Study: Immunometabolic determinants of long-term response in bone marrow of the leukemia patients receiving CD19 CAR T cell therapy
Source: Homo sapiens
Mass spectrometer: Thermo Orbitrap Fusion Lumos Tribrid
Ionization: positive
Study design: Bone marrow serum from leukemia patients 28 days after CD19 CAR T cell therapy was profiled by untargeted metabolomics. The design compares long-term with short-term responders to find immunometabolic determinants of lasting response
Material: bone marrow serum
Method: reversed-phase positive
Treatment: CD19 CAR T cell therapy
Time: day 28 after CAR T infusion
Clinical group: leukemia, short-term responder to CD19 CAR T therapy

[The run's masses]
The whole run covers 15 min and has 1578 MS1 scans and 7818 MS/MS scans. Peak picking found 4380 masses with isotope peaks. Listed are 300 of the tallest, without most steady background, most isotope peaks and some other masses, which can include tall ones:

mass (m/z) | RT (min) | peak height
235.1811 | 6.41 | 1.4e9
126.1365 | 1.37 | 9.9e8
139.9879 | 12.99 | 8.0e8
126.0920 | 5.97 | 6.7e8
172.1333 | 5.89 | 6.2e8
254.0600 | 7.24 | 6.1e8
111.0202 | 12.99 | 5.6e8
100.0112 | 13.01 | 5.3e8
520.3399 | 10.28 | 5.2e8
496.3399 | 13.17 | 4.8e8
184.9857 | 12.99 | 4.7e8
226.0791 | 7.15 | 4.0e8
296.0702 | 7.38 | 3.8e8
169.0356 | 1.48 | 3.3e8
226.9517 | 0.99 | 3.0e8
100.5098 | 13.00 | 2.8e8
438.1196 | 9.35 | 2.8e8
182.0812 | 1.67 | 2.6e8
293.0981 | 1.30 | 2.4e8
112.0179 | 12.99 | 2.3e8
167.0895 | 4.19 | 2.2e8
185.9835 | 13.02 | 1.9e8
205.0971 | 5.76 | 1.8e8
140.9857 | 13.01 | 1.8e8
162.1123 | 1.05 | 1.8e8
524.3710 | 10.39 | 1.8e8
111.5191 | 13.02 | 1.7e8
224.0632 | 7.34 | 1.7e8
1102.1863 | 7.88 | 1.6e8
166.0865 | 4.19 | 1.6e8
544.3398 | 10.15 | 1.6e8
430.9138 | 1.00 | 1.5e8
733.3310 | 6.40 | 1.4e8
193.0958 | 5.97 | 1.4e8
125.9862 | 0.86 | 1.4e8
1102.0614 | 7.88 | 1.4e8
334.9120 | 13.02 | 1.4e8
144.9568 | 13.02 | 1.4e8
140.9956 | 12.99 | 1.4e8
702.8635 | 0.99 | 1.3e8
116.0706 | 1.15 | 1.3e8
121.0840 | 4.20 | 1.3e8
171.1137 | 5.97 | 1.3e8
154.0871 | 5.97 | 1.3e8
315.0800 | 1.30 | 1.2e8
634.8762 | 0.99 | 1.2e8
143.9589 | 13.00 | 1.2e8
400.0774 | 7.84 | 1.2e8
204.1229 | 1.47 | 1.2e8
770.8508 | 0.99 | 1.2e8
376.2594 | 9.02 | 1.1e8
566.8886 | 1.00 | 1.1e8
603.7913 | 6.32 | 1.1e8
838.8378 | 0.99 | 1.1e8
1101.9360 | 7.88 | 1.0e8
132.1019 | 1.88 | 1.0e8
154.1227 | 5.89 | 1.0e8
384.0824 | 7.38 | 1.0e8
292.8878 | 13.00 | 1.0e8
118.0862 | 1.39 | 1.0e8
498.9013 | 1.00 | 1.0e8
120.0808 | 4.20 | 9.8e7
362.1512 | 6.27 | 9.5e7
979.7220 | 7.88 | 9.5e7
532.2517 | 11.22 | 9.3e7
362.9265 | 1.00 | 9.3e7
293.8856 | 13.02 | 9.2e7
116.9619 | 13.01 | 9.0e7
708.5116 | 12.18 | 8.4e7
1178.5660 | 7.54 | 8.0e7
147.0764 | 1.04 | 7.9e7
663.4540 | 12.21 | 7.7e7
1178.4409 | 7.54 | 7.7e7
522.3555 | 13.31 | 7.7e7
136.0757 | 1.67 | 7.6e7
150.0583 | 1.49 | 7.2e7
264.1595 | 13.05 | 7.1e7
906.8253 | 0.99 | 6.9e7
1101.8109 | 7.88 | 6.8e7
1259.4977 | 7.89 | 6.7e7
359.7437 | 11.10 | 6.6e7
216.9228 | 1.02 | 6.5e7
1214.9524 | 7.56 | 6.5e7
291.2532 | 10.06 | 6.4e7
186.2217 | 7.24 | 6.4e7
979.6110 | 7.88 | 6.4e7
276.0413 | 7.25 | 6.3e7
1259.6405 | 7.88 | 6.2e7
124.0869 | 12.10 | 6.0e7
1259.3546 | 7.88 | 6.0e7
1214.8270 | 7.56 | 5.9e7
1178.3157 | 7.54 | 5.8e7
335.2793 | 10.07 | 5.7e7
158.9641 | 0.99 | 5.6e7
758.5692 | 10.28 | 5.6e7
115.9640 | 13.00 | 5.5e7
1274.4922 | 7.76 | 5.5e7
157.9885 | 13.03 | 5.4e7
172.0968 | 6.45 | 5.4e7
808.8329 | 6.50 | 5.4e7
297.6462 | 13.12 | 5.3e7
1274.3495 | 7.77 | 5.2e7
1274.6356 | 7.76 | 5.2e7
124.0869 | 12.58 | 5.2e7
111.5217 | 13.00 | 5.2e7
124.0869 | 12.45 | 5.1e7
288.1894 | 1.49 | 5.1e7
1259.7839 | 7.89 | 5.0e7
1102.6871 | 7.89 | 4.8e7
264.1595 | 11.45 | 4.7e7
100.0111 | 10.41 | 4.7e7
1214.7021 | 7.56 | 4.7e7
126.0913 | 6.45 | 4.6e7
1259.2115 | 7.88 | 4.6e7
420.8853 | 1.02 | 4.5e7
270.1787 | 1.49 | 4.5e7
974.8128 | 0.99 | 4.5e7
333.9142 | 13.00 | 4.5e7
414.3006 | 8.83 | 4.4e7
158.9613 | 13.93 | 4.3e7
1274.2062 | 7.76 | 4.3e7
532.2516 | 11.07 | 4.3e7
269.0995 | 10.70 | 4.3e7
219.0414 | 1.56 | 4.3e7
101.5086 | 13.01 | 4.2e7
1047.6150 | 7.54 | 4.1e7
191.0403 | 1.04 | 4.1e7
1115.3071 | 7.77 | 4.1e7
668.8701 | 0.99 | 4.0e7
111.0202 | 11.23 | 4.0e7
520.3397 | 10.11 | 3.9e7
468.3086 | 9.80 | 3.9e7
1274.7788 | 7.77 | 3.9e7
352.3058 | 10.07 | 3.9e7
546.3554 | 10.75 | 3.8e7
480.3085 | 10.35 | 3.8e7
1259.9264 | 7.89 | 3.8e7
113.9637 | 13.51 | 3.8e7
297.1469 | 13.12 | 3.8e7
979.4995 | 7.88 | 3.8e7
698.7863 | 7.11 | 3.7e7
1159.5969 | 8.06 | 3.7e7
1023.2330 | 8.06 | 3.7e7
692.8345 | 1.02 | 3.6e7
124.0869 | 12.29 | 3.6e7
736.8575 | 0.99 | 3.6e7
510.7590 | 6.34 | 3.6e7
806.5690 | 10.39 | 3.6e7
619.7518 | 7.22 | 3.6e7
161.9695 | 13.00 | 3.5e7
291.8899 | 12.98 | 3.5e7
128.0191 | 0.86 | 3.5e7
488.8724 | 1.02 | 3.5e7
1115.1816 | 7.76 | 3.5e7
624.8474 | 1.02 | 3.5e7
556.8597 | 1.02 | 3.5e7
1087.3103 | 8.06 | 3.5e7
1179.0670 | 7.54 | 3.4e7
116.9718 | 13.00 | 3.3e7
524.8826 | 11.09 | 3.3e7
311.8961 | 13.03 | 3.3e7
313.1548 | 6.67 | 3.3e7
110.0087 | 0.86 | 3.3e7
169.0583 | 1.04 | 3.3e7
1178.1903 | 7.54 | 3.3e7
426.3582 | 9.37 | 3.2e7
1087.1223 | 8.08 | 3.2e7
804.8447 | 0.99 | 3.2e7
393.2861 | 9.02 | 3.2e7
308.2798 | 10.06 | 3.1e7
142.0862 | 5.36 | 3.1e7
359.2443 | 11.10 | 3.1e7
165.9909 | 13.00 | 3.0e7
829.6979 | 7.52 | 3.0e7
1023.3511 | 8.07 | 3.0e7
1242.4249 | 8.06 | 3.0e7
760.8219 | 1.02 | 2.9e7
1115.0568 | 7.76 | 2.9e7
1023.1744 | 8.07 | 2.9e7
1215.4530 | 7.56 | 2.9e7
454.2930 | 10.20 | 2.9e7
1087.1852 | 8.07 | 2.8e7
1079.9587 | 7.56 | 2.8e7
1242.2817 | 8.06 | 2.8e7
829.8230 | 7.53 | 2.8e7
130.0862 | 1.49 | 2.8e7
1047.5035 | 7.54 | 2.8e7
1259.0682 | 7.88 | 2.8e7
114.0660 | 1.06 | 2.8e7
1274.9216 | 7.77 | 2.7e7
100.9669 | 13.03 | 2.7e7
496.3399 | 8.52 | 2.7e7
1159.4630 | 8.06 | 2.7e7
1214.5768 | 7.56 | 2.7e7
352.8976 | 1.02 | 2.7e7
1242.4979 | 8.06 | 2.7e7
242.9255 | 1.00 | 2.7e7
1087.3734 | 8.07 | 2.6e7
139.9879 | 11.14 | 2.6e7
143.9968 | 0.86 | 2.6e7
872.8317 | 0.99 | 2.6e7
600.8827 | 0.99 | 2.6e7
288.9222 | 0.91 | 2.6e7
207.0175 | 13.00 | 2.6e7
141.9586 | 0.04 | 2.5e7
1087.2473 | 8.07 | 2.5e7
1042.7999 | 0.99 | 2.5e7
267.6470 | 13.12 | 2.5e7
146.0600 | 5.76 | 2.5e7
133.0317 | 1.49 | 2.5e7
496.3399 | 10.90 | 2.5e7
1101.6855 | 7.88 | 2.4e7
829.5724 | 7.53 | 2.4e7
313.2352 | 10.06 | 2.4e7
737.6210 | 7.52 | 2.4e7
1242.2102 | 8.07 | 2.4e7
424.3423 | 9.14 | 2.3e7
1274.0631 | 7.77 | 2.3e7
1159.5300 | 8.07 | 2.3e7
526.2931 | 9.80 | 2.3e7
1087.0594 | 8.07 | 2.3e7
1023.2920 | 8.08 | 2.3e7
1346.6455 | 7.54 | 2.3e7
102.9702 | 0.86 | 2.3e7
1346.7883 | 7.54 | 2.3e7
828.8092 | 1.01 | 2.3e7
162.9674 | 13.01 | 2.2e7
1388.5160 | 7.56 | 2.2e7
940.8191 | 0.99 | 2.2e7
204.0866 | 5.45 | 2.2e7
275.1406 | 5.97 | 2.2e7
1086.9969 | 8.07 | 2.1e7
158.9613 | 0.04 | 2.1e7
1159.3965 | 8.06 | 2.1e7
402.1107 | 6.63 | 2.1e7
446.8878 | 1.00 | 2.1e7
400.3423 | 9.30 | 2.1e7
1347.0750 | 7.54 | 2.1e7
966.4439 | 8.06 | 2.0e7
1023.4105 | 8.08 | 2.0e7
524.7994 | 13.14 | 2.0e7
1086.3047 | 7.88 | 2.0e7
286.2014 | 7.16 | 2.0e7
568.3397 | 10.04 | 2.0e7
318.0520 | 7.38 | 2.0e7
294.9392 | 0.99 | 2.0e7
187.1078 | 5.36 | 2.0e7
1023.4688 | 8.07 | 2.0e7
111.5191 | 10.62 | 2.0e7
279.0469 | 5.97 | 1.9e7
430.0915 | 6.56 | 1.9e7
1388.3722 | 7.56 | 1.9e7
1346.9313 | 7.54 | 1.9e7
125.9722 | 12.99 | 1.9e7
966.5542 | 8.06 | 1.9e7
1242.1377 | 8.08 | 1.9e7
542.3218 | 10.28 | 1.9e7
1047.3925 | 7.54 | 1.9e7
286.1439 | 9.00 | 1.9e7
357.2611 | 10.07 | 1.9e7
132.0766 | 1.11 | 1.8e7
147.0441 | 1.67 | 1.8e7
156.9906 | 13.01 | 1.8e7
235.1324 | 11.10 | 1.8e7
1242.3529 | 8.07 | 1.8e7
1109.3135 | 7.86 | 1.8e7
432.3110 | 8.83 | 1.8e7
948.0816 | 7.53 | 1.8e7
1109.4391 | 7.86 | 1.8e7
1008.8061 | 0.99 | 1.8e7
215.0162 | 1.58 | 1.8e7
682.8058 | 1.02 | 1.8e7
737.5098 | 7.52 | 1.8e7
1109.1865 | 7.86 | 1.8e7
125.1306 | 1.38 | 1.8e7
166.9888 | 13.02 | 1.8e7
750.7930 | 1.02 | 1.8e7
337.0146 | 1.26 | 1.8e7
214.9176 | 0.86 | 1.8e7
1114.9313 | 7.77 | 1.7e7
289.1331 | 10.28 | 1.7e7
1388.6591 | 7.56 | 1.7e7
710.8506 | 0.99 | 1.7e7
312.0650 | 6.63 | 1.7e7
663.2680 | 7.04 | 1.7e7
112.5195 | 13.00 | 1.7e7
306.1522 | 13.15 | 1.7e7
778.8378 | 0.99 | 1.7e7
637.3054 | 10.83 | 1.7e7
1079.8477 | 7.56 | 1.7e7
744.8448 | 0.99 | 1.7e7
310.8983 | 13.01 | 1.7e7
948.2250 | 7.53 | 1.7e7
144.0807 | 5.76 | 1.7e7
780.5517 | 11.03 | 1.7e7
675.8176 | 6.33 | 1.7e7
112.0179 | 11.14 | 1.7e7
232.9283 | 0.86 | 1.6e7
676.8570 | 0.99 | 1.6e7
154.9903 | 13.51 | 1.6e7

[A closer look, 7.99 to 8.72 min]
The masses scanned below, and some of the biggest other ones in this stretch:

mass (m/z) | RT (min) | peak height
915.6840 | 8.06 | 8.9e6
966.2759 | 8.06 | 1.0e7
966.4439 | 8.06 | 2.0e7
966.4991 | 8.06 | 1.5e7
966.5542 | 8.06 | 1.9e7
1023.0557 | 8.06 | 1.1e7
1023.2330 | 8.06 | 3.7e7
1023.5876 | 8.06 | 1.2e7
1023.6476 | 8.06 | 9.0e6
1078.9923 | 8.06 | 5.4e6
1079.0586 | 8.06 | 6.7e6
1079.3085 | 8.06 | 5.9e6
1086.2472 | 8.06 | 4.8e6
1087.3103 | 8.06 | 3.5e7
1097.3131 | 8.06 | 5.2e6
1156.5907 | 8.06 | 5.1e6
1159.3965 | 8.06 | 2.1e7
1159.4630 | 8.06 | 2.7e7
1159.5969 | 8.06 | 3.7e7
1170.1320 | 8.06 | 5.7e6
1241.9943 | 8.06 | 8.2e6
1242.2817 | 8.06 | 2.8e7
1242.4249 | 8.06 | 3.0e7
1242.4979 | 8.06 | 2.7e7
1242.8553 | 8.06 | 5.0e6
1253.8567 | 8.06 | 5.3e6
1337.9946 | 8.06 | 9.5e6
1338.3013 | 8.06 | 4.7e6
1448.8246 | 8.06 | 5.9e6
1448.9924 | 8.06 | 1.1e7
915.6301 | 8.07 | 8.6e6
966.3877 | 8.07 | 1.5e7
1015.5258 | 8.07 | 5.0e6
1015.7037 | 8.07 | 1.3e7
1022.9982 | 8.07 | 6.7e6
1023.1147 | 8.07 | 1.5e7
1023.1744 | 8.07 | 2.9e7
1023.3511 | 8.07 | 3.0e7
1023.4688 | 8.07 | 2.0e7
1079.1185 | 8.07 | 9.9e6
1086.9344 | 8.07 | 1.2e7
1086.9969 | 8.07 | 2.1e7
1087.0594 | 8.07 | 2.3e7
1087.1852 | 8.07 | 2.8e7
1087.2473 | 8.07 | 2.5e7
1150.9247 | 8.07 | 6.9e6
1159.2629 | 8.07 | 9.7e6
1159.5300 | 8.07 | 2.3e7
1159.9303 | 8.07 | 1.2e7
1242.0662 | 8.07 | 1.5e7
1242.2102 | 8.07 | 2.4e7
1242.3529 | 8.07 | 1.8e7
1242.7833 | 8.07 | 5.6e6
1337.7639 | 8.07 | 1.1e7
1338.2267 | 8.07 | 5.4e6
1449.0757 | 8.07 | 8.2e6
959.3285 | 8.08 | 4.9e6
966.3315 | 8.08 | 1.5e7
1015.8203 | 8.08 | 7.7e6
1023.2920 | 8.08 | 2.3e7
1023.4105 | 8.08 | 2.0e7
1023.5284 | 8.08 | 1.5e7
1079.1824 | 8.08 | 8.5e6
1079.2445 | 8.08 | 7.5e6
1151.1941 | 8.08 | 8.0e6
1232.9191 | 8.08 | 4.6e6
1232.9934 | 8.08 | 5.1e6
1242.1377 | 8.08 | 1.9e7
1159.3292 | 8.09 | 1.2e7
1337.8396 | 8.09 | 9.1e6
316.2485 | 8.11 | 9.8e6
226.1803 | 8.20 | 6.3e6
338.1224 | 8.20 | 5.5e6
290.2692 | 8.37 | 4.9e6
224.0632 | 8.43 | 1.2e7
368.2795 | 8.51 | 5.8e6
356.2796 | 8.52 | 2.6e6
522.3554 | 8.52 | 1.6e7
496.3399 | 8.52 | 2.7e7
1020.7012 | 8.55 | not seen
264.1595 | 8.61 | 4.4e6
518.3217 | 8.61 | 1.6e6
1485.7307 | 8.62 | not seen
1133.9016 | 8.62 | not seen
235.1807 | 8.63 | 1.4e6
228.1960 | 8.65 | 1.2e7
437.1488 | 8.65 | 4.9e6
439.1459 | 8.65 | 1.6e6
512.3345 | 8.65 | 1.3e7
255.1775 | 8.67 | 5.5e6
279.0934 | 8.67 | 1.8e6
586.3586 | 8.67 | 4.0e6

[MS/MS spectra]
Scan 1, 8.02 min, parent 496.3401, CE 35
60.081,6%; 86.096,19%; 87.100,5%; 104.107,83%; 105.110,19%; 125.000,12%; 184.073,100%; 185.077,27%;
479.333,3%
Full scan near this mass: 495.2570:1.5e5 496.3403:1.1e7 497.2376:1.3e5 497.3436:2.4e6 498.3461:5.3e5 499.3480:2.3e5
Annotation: Lipid: LPC 16:0 (C24H50NO7P, [M+H]+). Branching and the place of the chain on the backbone are not determined.

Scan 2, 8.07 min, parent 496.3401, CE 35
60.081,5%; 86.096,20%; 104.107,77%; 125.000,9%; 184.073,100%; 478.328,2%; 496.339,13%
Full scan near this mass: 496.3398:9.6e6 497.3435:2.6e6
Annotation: Level 3: LPC 16:0 | C24H50NO7P | [M+H]+.

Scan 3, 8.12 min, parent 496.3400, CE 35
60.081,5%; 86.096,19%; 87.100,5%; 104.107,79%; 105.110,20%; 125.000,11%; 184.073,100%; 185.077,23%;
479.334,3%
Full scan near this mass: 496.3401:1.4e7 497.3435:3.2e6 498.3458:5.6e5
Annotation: [M+H]+ of LPC 16:0, C24H50NO7P (rule-based lipid annotation).

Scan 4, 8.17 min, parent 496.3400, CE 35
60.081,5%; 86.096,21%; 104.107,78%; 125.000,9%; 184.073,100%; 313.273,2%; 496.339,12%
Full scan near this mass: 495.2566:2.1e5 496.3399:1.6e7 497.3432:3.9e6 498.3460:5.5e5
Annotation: lysophosphatidylcholine; LPC 16:0; C24H50NO7P; [M+H]+.

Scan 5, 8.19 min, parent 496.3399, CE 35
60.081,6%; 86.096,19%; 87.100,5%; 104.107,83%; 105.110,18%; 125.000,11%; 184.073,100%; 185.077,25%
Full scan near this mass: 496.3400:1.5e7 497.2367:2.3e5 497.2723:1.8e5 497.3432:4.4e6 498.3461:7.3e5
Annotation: Fragments are those of a lysophosphatidylcholine. Mass fits LPC 16:0, C24H50NO7P, as [M+H]+.

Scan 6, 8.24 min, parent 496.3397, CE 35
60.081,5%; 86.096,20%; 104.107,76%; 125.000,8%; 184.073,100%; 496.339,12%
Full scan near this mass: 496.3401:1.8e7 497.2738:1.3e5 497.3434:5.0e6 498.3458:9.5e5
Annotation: lysophosphatidylcholine; LPC 16:0; C24H50NO7P; [M+H]+.

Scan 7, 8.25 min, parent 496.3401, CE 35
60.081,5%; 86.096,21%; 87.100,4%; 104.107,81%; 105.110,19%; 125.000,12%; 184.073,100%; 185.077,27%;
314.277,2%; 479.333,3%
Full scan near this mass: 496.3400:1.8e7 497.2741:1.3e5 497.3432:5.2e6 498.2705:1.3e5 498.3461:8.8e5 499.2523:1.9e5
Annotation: lysophosphatidylcholine; LPC 16:0; C24H50NO7P; [M+H]+.

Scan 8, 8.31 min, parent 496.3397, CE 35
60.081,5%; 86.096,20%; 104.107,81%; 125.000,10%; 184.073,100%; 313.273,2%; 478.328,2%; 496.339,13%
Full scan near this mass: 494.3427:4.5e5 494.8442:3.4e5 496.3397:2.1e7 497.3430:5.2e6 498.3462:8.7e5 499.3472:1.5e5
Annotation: LPC 16:0, C24H50NO7P, [M+H]+; lysophosphatidylcholine by its class-specific fragments.

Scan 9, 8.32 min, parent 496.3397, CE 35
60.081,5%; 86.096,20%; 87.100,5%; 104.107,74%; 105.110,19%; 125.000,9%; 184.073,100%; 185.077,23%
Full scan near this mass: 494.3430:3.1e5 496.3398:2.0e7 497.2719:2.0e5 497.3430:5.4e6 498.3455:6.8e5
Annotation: Level 3: LPC 16:0 | C24H50NO7P | [M+H]+. The spectrum gives chain length, not branching or attachment site.

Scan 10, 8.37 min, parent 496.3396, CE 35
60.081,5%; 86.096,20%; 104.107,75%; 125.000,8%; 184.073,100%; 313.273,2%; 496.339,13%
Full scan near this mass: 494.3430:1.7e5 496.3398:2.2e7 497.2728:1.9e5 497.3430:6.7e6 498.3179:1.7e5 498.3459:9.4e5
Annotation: lysophosphatidylcholine; LPC 16:0; C24H50NO7P; [M+H]+.

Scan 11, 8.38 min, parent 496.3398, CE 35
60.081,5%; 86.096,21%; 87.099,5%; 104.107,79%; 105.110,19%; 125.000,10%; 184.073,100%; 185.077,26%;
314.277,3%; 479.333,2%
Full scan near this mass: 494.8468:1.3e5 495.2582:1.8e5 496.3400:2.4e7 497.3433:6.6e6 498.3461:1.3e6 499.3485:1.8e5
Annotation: lysophosphatidylcholine; LPC 16:0; C24H50NO7P; [M+H]+. Branching and the place of the chain on the backbone are not determined.

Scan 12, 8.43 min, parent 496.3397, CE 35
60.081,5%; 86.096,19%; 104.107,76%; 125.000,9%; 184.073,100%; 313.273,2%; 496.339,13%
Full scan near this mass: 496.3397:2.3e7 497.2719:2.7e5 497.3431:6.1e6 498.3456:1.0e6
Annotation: [M+H]+ of LPC 16:0, C24H50NO7P (rule-based lipid annotation).

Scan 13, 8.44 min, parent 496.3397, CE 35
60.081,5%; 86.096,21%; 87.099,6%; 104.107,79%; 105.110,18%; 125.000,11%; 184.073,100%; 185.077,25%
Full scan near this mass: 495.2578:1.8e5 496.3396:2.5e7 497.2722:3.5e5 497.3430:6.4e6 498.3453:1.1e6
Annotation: LPC 16:0, C24H50NO7P, [M+H]+; lysophosphatidylcholine by its class-specific fragments.

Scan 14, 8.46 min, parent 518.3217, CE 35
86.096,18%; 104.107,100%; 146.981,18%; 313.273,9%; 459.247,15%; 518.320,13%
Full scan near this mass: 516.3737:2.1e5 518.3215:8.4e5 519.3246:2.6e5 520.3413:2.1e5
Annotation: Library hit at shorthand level: LPC 16:0 | C24H50NO7P | [M+Na]+.

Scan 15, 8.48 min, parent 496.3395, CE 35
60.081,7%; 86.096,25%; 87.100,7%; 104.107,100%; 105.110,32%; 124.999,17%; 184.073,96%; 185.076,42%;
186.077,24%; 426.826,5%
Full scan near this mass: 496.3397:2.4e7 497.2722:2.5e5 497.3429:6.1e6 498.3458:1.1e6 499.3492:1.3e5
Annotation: Lipid: LPC 16:0 (C24H50NO7P, [M+H]+).

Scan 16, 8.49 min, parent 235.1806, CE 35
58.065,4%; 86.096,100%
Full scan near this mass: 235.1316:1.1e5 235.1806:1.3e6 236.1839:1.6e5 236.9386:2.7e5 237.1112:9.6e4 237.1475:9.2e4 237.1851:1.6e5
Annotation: Likely formula C14H22N2O ([M+H]+, ion C14H23N2O+). (p = 0.99)

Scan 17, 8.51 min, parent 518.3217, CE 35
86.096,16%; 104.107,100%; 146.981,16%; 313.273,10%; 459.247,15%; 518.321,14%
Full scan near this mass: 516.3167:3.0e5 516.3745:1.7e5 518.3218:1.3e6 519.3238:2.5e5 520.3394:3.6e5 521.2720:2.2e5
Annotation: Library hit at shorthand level: LPC 16:0 | C24H50NO7P | [M+Na]+.

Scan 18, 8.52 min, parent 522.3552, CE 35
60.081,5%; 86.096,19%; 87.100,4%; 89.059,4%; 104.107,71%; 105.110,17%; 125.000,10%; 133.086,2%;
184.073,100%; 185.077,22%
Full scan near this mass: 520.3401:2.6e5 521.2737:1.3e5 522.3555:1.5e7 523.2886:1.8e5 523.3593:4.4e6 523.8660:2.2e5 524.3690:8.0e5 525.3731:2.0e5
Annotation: LPC 18:1, C26H52NO7P, [M+H]+; lysophosphatidylcholine by its class-specific fragments.

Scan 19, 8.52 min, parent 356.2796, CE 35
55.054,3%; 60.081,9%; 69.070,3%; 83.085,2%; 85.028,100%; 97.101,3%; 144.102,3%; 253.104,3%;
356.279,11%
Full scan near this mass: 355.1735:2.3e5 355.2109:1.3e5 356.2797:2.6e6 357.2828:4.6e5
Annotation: CAR 13:1, C20H37NO4, [M+H]+; acylcarnitine by its class-specific fragments. The chain is known only by its carbons and double bonds.

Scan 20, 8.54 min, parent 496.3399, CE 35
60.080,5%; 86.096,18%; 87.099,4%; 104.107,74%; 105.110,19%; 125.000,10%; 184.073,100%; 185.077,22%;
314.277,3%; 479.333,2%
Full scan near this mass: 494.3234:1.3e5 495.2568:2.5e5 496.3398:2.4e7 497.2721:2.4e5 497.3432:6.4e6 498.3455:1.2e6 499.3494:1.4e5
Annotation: LPC 16:0, C24H50NO7P, [M+H]+; lysophosphatidylcholine by its class-specific fragments.

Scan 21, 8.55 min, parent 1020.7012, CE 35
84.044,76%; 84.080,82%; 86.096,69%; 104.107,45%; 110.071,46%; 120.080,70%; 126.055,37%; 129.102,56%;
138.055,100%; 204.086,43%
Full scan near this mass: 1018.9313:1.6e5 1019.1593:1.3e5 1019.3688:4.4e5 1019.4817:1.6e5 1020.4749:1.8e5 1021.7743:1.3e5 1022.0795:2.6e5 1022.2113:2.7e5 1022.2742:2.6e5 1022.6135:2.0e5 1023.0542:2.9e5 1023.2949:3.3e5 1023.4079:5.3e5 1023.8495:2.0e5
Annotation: No confident formula. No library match.

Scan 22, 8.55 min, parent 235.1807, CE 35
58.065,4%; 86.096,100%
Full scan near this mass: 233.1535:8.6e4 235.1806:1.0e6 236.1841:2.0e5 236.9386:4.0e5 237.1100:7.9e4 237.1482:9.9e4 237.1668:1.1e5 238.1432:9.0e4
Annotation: Likely formula C14H22N2O ([M+H]+, ion C14H23N2O+). (p = 0.99)

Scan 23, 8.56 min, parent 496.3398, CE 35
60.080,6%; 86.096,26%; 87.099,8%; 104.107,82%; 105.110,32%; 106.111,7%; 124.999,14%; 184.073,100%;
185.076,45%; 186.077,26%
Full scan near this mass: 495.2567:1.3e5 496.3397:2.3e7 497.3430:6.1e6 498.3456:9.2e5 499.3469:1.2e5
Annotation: Level 3: LPC 16:0 | C24H50NO7P | [M+H]+.

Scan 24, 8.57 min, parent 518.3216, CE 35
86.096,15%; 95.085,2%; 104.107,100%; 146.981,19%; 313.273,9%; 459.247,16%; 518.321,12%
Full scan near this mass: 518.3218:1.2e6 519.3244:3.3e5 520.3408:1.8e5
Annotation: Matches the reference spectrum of LPC 16:0: C24H50NO7P, ion [M+Na]+. Branching and the place of the chain on the backbone are not determined.

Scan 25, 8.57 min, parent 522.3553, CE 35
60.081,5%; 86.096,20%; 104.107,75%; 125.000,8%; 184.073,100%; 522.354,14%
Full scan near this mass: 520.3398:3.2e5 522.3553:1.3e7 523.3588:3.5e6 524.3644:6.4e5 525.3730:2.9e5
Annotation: lysophosphatidylcholine; LPC 18:1; C26H52NO7P; [M+H]+.

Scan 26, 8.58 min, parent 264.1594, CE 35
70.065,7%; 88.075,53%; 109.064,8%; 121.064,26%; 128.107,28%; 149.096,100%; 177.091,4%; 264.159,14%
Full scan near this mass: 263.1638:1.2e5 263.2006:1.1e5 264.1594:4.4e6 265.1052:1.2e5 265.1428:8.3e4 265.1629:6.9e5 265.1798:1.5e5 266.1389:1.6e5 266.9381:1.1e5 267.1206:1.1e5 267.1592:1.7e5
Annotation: Ion formula C15H22NO3+; adduct and structure open. (p = 1.00)

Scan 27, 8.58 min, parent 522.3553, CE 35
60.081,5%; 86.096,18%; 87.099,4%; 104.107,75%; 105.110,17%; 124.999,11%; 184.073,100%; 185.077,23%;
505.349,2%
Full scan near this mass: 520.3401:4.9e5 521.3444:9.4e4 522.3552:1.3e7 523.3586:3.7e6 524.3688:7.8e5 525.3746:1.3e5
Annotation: Level 3: LPC 18:1 | C26H52NO7P | [M+H]+.

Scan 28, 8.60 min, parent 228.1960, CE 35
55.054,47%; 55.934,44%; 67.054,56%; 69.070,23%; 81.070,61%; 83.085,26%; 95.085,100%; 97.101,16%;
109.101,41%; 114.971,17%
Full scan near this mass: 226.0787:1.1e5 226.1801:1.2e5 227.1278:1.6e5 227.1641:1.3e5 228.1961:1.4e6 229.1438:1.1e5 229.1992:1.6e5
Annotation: Ion formula C13H26NO2+; adduct and structure open. (p = 0.98)

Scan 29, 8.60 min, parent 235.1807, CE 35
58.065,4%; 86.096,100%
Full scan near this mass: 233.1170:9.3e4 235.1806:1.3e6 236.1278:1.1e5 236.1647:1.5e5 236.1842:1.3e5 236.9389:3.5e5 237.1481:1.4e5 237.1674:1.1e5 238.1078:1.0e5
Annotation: Likely formula C14H22N2O ([M+H]+, ion C14H23N2O+). (p = 0.99)

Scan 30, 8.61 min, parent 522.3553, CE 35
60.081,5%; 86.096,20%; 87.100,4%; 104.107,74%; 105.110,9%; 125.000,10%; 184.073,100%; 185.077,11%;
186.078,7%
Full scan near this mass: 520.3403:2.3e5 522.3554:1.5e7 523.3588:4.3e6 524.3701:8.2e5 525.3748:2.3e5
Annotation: Lipid: LPC 18:1 (C26H52NO7P, [M+H]+).

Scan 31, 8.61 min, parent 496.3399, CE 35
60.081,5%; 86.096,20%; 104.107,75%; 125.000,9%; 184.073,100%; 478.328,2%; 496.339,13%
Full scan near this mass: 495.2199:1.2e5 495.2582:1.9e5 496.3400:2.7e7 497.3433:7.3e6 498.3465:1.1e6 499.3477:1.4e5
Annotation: [M+H]+ of LPC 16:0, C24H50NO7P (rule-based lipid annotation).

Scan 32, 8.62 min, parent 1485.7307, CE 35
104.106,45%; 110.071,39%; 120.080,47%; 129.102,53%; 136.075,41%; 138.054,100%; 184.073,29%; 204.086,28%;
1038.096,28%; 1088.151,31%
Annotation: No confident formula. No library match.

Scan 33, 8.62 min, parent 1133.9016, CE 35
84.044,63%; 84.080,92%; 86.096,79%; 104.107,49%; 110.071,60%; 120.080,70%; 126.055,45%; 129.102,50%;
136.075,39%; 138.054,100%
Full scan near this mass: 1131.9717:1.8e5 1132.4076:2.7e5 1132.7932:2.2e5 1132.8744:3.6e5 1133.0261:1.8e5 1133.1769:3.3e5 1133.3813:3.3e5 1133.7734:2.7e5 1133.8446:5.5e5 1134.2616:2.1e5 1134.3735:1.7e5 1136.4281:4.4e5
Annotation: No confident formula. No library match.

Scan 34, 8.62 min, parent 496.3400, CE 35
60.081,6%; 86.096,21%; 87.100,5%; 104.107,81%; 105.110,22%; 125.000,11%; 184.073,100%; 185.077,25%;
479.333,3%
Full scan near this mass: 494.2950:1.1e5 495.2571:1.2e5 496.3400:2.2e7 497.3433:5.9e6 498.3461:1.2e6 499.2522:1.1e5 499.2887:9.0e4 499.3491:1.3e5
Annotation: Fragments are those of a lysophosphatidylcholine. Mass fits LPC 16:0, C24H50NO7P, as [M+H]+.

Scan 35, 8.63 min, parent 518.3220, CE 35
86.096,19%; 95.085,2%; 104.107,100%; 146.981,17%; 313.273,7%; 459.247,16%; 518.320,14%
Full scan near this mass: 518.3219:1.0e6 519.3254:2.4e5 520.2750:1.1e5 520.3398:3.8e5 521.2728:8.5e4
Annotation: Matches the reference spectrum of LPC 16:0: C24H50NO7P, ion [M+Na]+.

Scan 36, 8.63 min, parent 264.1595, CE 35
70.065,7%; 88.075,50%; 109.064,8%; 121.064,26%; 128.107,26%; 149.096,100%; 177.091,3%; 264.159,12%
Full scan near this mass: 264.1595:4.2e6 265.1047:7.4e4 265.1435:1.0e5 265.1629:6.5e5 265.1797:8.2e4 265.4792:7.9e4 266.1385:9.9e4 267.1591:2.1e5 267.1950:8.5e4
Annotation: Ion formula C15H22NO3+; adduct and structure open. (p = 1.00)

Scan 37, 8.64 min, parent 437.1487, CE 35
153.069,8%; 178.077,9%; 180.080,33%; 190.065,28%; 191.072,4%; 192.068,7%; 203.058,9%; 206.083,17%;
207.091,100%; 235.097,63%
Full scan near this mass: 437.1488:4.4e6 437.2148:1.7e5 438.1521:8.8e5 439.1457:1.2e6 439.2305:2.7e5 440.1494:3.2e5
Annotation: Putatively Losartan carboxylic acid (C22H21ClN6O2, [M+H]+): CCCCc1nc(Cl)c(C(=O)O)n1Cc1ccc(-c2ccccc2-c2nn[nH]n2)cc1

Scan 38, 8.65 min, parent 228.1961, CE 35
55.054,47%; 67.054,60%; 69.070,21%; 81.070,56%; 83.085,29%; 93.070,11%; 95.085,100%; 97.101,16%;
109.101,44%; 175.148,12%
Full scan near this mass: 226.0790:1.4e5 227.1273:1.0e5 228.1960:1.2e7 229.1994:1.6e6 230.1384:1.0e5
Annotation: Ion formula C13H26NO2+; adduct and structure open. (p = 1.00)

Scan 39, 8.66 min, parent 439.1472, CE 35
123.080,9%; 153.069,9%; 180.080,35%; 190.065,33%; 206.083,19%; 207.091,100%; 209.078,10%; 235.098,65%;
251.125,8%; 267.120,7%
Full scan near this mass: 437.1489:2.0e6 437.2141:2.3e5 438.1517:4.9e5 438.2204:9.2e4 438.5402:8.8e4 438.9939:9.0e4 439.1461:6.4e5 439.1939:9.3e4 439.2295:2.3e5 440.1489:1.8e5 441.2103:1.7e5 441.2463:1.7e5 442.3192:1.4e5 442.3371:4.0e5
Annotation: No confident formula. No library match.

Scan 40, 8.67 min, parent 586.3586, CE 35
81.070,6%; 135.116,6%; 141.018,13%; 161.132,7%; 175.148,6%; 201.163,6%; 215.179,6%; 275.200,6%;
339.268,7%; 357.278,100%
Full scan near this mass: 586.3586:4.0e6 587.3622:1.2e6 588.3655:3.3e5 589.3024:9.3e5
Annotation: Likely formula C30H48O10 ([M+NH4]+, ion C30H52NO10+). (p = 0.98).
Structure candidates for C30H48O10 [M+NH4]+, most likely first:
  14% CC(CCC(=O)O)C1CCC2C3C(O)CC4CC(OC5OC(C(=O)O)C(O)C(O)C5O)CCC4(C)C3CCC12C
  11% chenodeoxycholoyl-24-O-(beta-glucuronate), CC(CCC(=O)OC1OC(C(=O)O)C(O)C(O)C1O)C1CCC2C3C(O)CC4CC(O)CCC4(C)C3CCC12C
  6% hyodeoxycholate 6-O-(beta-glucuronate), CC(CCC(=O)O)C1CCC2C3CC(OC4OC(C(=O)O)C(O)C(O)C4O)C4CC(O)CCC4(C)C3CCC12C
  5% deoxycholic acid 3-glucuronide, CC(CCC(=O)O)C1CCC2C3CCC4CC(OC5OC(C(=O)O)C(O)C(O)C5O)CCC4(C)C3CC(O)C12C
  64% other

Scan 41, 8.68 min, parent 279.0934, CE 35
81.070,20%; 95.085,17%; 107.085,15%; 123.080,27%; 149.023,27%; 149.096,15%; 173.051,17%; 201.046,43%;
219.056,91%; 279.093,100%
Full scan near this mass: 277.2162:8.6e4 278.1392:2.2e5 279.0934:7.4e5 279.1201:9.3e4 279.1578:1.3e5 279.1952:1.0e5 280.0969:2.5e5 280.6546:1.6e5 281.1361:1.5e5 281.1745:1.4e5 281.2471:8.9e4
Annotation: Neutral losses: C6H6 to 201.046. Best ion formula, uncertain: C18H16OP+.

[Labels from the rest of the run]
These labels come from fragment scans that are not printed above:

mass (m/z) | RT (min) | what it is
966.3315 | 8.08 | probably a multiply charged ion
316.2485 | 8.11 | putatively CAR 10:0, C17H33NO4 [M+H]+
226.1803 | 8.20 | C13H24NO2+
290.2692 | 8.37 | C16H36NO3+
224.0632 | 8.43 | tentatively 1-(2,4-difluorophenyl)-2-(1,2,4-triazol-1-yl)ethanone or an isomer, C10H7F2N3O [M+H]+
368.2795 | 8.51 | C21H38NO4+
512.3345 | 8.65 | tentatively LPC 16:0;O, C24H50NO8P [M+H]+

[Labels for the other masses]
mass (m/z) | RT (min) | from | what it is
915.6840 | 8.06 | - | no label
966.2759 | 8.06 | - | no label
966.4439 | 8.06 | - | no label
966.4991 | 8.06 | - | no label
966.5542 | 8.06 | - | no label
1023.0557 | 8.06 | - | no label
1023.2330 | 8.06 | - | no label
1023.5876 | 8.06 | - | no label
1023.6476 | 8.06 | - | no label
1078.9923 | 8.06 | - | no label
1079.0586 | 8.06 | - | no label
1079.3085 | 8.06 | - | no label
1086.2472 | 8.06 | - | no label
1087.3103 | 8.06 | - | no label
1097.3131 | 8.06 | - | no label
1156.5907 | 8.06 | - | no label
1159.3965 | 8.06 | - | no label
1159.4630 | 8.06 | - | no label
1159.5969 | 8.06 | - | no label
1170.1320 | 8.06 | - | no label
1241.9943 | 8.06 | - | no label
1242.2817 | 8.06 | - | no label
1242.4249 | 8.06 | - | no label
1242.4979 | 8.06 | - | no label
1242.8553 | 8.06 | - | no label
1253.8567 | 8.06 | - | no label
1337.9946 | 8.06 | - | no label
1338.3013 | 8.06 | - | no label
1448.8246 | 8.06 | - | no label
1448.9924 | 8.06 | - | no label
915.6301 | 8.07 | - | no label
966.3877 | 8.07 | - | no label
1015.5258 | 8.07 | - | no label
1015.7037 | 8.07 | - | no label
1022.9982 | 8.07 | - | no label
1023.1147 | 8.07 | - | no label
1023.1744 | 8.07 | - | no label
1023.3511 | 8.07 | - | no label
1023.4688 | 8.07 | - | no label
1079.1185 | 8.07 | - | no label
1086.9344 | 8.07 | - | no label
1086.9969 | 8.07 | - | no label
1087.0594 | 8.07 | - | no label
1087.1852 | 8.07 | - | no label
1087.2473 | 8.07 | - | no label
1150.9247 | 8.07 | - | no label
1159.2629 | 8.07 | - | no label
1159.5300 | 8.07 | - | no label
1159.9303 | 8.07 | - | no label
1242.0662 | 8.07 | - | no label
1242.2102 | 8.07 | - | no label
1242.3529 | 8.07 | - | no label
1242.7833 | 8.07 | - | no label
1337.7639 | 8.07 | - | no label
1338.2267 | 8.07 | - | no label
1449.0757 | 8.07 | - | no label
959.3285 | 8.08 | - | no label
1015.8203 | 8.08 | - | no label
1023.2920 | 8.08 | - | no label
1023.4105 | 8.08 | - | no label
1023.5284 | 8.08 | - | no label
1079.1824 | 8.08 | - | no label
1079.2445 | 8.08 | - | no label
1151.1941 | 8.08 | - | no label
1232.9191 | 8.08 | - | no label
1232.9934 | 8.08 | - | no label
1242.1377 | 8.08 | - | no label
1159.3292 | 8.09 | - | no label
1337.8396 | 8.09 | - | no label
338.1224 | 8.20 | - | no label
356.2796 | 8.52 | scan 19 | CAR 13:1, C20H37NO4 [M+H]+
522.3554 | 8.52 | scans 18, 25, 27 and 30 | LPC 18:1, C26H52NO7P [M+H]+
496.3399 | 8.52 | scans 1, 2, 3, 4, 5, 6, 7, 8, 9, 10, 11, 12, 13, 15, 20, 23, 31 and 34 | LPC 16:0, C24H50NO7P [M+H]+
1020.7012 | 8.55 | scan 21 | no label
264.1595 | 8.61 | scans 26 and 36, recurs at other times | C15H22NO3+ (perhaps background, or a peak's tail)
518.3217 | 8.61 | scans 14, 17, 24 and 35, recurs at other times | putatively LPC 16:0, C24H50NO7P [M+Na]+ (perhaps background, or a peak's tail)
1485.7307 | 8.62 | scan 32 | no label
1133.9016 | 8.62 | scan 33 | no label
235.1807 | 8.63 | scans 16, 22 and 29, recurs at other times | probably C14H22N2O [M+H]+ (perhaps background, or a peak's tail)
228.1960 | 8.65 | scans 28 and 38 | C13H26NO2+
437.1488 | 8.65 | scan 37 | putatively Losartan carboxylic acid, C22H21ClN6O2 [M+H]+
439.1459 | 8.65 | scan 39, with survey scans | probably an isotope peak of 437.1488
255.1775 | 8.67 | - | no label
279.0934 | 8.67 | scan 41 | tentatively C18H16OP+
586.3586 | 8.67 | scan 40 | probably C30H48O10 [M+NH4]+